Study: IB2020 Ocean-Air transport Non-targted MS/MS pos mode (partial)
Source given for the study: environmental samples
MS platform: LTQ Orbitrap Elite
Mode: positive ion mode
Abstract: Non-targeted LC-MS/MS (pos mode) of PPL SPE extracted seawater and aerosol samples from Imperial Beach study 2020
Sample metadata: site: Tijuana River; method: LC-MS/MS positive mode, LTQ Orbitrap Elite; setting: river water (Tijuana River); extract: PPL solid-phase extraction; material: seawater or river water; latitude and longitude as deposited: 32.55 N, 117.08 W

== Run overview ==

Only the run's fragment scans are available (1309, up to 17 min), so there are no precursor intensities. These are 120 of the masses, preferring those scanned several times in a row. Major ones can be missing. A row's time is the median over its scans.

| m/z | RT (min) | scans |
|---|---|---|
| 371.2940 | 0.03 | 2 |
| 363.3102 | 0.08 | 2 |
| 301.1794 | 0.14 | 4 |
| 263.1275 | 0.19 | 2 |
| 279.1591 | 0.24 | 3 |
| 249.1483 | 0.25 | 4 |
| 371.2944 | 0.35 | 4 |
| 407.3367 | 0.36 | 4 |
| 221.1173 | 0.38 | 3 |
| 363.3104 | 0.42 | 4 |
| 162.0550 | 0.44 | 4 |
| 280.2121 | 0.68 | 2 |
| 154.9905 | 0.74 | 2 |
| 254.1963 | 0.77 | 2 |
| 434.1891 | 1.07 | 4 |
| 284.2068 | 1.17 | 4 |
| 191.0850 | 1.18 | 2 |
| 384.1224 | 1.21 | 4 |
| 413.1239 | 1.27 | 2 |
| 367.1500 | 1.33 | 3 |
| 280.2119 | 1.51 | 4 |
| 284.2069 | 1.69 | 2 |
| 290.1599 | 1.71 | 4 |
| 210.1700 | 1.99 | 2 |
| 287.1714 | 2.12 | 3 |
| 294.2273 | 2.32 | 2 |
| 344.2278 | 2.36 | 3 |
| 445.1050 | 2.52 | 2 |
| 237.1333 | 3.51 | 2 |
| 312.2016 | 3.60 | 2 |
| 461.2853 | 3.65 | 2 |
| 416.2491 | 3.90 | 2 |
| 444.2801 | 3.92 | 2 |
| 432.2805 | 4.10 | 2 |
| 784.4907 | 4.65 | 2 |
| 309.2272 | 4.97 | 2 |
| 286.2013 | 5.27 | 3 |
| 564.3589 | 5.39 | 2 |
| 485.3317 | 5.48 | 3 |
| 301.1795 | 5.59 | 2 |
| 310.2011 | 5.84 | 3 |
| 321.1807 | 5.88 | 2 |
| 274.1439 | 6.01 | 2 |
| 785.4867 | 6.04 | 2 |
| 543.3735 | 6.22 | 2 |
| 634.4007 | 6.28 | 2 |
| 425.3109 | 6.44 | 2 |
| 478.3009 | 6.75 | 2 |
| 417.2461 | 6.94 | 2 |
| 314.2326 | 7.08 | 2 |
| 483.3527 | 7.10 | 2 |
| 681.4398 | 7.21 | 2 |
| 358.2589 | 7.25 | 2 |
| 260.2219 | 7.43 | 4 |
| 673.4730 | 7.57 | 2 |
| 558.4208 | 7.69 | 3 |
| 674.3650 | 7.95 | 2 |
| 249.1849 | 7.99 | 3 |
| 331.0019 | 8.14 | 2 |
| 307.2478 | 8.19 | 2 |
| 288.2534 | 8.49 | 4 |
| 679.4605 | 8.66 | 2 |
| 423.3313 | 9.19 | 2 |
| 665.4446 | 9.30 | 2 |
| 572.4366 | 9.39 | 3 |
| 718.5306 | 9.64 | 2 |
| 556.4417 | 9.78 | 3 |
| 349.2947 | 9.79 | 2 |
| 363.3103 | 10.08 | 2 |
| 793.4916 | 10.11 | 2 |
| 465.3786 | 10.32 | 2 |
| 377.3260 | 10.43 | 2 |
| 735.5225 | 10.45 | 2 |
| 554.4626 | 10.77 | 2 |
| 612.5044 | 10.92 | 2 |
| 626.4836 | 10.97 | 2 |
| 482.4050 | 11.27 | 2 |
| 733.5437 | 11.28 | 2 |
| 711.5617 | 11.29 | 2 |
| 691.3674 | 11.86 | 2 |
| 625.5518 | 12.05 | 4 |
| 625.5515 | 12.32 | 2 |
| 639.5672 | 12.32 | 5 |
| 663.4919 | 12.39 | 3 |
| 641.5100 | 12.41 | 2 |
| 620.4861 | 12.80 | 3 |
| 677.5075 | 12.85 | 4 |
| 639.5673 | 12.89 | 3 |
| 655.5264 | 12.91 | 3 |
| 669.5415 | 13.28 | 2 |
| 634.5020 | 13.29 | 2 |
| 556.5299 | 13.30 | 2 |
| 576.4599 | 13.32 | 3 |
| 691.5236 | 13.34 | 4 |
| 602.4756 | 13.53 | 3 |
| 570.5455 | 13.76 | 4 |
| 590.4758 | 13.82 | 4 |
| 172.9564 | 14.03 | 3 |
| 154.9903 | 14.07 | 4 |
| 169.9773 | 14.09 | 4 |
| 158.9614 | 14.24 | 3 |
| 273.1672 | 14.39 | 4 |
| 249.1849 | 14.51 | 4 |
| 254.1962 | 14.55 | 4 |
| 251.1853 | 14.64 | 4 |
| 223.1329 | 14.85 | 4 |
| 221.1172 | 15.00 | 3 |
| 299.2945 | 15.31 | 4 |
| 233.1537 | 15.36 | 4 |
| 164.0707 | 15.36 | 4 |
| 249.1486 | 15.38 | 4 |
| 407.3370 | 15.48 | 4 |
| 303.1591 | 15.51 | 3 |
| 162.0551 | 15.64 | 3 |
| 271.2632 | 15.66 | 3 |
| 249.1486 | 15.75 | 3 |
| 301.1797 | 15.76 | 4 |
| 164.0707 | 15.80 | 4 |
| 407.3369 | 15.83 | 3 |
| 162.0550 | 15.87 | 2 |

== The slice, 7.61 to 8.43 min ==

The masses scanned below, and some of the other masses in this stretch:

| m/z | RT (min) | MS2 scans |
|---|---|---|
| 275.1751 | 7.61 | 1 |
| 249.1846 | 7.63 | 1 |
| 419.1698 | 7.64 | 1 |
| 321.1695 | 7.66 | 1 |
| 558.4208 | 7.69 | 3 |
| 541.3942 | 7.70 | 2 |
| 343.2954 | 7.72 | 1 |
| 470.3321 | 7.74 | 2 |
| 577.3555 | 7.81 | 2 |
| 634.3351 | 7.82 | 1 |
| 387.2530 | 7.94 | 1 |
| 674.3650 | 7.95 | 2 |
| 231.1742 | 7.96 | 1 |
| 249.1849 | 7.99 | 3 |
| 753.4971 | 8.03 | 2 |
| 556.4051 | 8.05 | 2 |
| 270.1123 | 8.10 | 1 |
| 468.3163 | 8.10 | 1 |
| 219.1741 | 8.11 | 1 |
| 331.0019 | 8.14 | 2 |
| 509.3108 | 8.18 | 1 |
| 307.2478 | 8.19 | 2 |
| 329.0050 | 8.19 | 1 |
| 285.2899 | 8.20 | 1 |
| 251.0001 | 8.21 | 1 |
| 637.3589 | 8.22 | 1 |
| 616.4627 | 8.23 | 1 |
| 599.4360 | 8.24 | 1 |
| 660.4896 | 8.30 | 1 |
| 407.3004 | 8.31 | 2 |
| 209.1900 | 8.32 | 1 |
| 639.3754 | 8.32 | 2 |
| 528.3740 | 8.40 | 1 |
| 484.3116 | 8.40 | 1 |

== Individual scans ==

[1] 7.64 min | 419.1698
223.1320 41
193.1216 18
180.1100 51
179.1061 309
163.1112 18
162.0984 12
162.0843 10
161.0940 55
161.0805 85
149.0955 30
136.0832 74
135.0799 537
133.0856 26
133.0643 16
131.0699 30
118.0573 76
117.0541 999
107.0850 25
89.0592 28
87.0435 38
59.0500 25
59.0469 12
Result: Tentative composition C22H27O8+. Estimated probability 0.51.
Peak assignments: 117.0541: C5H9O3+ | 135.0799: C9H11O+ | 161.0805: C7H13O4+ | 179.1061: C11H15O2+ | 223.1320: C13H19O3+

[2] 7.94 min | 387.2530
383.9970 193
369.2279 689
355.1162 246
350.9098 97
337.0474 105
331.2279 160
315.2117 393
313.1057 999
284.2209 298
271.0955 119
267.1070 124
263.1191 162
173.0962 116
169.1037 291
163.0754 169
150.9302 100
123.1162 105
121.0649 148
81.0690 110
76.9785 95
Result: The ion is C24H35O4+. A better scan would help confirm this.

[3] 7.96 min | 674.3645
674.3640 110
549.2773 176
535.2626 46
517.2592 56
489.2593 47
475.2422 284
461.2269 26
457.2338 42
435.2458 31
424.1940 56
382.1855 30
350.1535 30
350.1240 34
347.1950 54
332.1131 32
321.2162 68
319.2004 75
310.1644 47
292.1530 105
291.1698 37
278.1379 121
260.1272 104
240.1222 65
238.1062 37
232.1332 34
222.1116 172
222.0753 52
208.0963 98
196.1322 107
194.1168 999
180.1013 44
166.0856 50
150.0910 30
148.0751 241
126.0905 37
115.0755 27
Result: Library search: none. Tentative formulas, best first: C35H52N3O10+, score 0.26. Low-mass fragments fit 166.0856 C9H12NO2+.

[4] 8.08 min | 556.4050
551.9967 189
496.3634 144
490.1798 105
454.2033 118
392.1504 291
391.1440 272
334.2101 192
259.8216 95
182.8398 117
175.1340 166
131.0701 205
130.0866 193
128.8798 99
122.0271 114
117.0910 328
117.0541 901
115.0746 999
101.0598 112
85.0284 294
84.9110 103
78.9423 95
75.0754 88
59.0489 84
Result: Likely formula C27H54O10 ([M+NH4]+, ion C27H58NO10+). A better scan would help confirm this. Estimated probability 0.90.
Peak assignments: 59.0489: C3H7O+ | 85.0284: C4H5O2+ | 101.0598: C5H9O2+ | 115.0746: C6H11O2+ | 117.0541: C5H9O3+ | 117.0910: C6H13O2+ | 131.0701: C6H11O3+ | 175.1340: C12H17N+•

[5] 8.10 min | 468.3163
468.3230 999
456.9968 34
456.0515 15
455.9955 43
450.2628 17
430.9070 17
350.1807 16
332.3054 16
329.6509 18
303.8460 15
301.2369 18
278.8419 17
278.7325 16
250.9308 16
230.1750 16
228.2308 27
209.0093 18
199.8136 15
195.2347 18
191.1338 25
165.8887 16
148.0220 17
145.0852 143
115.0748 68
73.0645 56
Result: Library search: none. Formula: undetermined. Low-mass fragments fit 145.0852 C7H13O3+, 115.0748 C6H11O2+, 73.0645 C4H9O+.

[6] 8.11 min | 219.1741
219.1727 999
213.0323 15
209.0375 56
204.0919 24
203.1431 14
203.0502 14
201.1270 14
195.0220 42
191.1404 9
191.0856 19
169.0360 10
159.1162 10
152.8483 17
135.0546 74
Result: Tentative composition C15H23O+. Another ion of the same compound would help confirm this.

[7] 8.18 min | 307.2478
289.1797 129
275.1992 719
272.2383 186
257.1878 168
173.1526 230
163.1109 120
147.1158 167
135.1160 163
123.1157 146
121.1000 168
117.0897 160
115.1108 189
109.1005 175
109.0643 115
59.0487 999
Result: Likely formula C16H34O5 ([M+H]+, ion C16H35O5+). Estimated probability 0.74. Class: Organooxygen compounds.
Candidates for C16H34O5 [M+H]+, with the chance of each: CCCCOCC(C)OCC(C)OCC(C)OCC(C)O: 20% | 3-[3-[3-(3-butoxypropoxy)propoxy]propoxy]propan-1-ol, CCCCOCCCOCCCOCCCOCCCO: 6% | 2-[2-[2-(2-butoxypropoxy)propoxy]propoxy]propan-1-ol, CCCCOC(C)COC(C)COC(C)COC(C)CO: 4% | 2-[2-[2-(2-butan-2-yloxypropoxy)propoxy]propoxy]propan-1-ol, CCC(C)OC(C)COC(C)COC(C)COC(C)CO: 3% | none of these: 67%
Peak assignments: 59.0487: C3H7O+ | 109.0643: C7H9O+ | 109.1005: C8H13+ | 115.1108: C7H15O+ | 117.0897: C6H13O2+ | 121.1000: C9H13+ | 123.1157: C9H15+ | 135.1160: C10H15+ | 147.1158: C11H15+ | 163.1109: C11H15O+ | 173.1526: C10H21O2+

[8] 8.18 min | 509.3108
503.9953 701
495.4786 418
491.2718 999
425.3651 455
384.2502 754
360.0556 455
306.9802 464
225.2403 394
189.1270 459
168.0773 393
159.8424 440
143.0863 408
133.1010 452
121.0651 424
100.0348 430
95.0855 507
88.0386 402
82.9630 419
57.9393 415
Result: Tentative composition C28H45O8+. A better scan would help confirm this.

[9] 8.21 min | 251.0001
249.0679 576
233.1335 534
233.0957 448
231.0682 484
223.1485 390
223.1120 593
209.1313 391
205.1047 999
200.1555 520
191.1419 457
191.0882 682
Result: Tentative composition C6H14Cl2O4P+. A better scan would help confirm this.

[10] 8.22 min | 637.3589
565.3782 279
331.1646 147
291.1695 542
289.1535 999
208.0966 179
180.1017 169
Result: Likely formula C35H48N4O7 ([M+H]+, ion C35H49N4O7+). Estimated probability 0.89. Class: Tetrapyrroles and derivatives.
Peak assignments: 180.1017: C10H14NO2+ | 208.0966: C11H14NO3+ | 289.1535: C16H21N2O3+ | 291.1695: C16H23N2O3+ | 331.1646: C18H23N2O4+

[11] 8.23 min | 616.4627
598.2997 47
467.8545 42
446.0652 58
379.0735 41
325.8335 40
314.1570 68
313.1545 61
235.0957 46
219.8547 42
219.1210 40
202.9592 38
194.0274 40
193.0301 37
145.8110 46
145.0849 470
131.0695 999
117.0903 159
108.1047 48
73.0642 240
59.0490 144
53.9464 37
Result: Tentatively PPG (10), CC(O)COC(C)COC(C)COC(C)COC(C)COC(C)COC(C)COC(C)COC(C)COC(C)CO (C30H62O11, [M+NH4]+). Estimated probability 0.50.
Candidates for C30H62O11 [M+NH4]+, with the chance of each: PPG (10), CC(O)COC(C)COC(C)COC(C)COC(C)COC(C)COC(C)COC(C)COC(C)COC(C)CO: 50% | none of these: 50%
Peak assignments: 59.0490: C3H7O+ | 73.0642: C4H9O+ | 117.0903: C6H13O2+ | 131.0695: C6H11O3+ | 145.0849: C7H13O3+ | 235.0957: C13H15O4+

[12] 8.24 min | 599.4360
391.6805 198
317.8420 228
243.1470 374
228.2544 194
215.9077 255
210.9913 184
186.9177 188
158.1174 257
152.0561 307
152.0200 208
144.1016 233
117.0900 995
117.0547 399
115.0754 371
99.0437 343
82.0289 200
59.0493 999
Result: Tentatively PPG (10), CC(O)COC(C)COC(C)COC(C)COC(C)COC(C)COC(C)COC(C)COC(C)COC(C)CO (C30H62O11, [M+H]+). Estimated probability 0.52. Class: Organooxygen compounds.
Candidates for C30H62O11 [M+H]+, with the chance of each: PPG (10), CC(O)COC(C)COC(C)COC(C)COC(C)COC(C)COC(C)COC(C)COC(C)COC(C)CO: 52% | CC(O)COC(C)COC(C)COC(C)COC(C)COCC(C)OCC(C)OCC(C)OCC(C)OCC(C)O: 11% | none of these: 37%
Peak assignments: 59.0493: C3H7O+ | 99.0437: C5H7O2+ | 115.0754: C6H11O2+ | 117.0547: C5H9O3+ | 117.0900: C6H13O2+

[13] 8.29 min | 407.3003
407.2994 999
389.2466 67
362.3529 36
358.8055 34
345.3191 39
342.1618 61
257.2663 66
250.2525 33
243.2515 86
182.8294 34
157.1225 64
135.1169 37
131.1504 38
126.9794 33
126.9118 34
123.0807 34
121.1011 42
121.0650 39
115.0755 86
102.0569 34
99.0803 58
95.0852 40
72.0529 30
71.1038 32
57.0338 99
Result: Tentative composition C21H43O7+. Another ion of the same compound would help confirm this.

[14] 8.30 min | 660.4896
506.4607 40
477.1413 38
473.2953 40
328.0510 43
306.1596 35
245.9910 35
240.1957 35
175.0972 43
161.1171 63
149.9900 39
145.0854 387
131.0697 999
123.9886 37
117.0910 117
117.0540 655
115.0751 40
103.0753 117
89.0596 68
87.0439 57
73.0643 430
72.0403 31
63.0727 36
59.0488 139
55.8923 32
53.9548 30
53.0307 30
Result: Likely formula C32H66O12 ([M+NH4]+, ion C32H70NO12+). Estimated probability 0.83.
Peak assignments: 59.0488: C3H7O+ | 73.0643: C4H9O+ | 87.0439: C4H7O2+ | 89.0596: C4H9O2+ | 103.0753: C5H11O2+ | 115.0751: C6H11O2+ | 117.0540: C5H9O3+ | 117.0910: C6H13O2+ | 131.0697: C6H11O3+ | 145.0854: C7H13O3+ | 161.1171: C8H17O3+

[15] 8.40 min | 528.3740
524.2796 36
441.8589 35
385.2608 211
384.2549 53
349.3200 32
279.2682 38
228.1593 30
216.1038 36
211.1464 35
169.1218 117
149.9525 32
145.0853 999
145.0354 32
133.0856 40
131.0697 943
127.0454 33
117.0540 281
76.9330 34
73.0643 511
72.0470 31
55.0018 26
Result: Likely formula C25H50O10 ([M+NH4]+, ion C25H54NO10+). A better scan would help confirm this. Estimated probability 0.78.
Peak assignments: 73.0643: C4H9O+ | 117.0540: C5H9O3+ | 131.0697: C6H11O3+ | 133.0856: C6H13O3+ | 145.0853: C7H13O3+ | 169.1218: C10H17O2+

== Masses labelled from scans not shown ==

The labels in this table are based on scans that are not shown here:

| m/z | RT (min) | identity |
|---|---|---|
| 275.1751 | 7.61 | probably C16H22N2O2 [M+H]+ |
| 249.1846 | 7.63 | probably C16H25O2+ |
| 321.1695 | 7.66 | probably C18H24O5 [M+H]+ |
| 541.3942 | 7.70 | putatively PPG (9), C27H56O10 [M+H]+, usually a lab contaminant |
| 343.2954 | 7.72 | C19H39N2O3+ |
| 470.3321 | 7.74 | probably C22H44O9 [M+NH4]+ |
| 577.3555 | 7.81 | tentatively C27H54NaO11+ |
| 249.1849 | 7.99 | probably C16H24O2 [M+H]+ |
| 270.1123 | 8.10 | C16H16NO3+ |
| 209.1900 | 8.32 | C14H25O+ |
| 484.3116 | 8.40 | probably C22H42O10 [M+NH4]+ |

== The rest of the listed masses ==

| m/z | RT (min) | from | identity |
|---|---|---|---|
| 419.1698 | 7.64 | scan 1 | tentatively C22H27O8+ |
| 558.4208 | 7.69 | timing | probably [M+NH4]+ of the molecule that gives 541.3942 (putatively PPG (9)), usually a lab contaminant |
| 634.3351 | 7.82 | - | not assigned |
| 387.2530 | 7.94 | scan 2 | probably C24H35O4+ |
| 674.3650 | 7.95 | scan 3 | not assigned |
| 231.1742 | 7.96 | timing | probably [M+H-H2O]+ of the molecule that gives 249.1849 (C16H24O2) |
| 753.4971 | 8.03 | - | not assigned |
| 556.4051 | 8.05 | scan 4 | probably C27H54O10 [M+NH4]+ |
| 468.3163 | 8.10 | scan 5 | not assigned |
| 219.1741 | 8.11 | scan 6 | tentatively C15H23O+ |
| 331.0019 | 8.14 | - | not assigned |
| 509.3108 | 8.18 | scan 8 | tentatively C28H45O8+ |
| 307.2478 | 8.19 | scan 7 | probably C16H34O5 [M+H]+ |
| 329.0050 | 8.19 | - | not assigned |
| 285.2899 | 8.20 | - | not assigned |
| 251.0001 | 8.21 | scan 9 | tentatively C6H14Cl2O4P+ |
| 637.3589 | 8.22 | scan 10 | probably C35H48N4O7 [M+H]+ |
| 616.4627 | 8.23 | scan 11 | tentatively PPG (10), C30H62O11 [M+NH4]+, usually a lab contaminant |
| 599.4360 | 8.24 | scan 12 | tentatively PPG (10), C30H62O11 [M+H]+, usually a lab contaminant |
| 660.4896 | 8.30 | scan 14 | probably C32H66O12 [M+NH4]+ |
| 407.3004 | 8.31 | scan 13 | tentatively C21H43O7+ |
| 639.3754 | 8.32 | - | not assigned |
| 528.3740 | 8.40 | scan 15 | probably C25H50O10 [M+NH4]+ |

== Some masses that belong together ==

- At 7.70 min, 2 masses probably come from one molecule, putatively PPG (9) (C27H56O10), usually a lab contaminant: 541.3942 [M+H]+ and 558.4208 [M+NH4]+.
- At 7.99 min, 2 masses probably come from one molecule, C16H24O2: 249.1849 [M+H]+ and 231.1742 [M+H-H2O]+.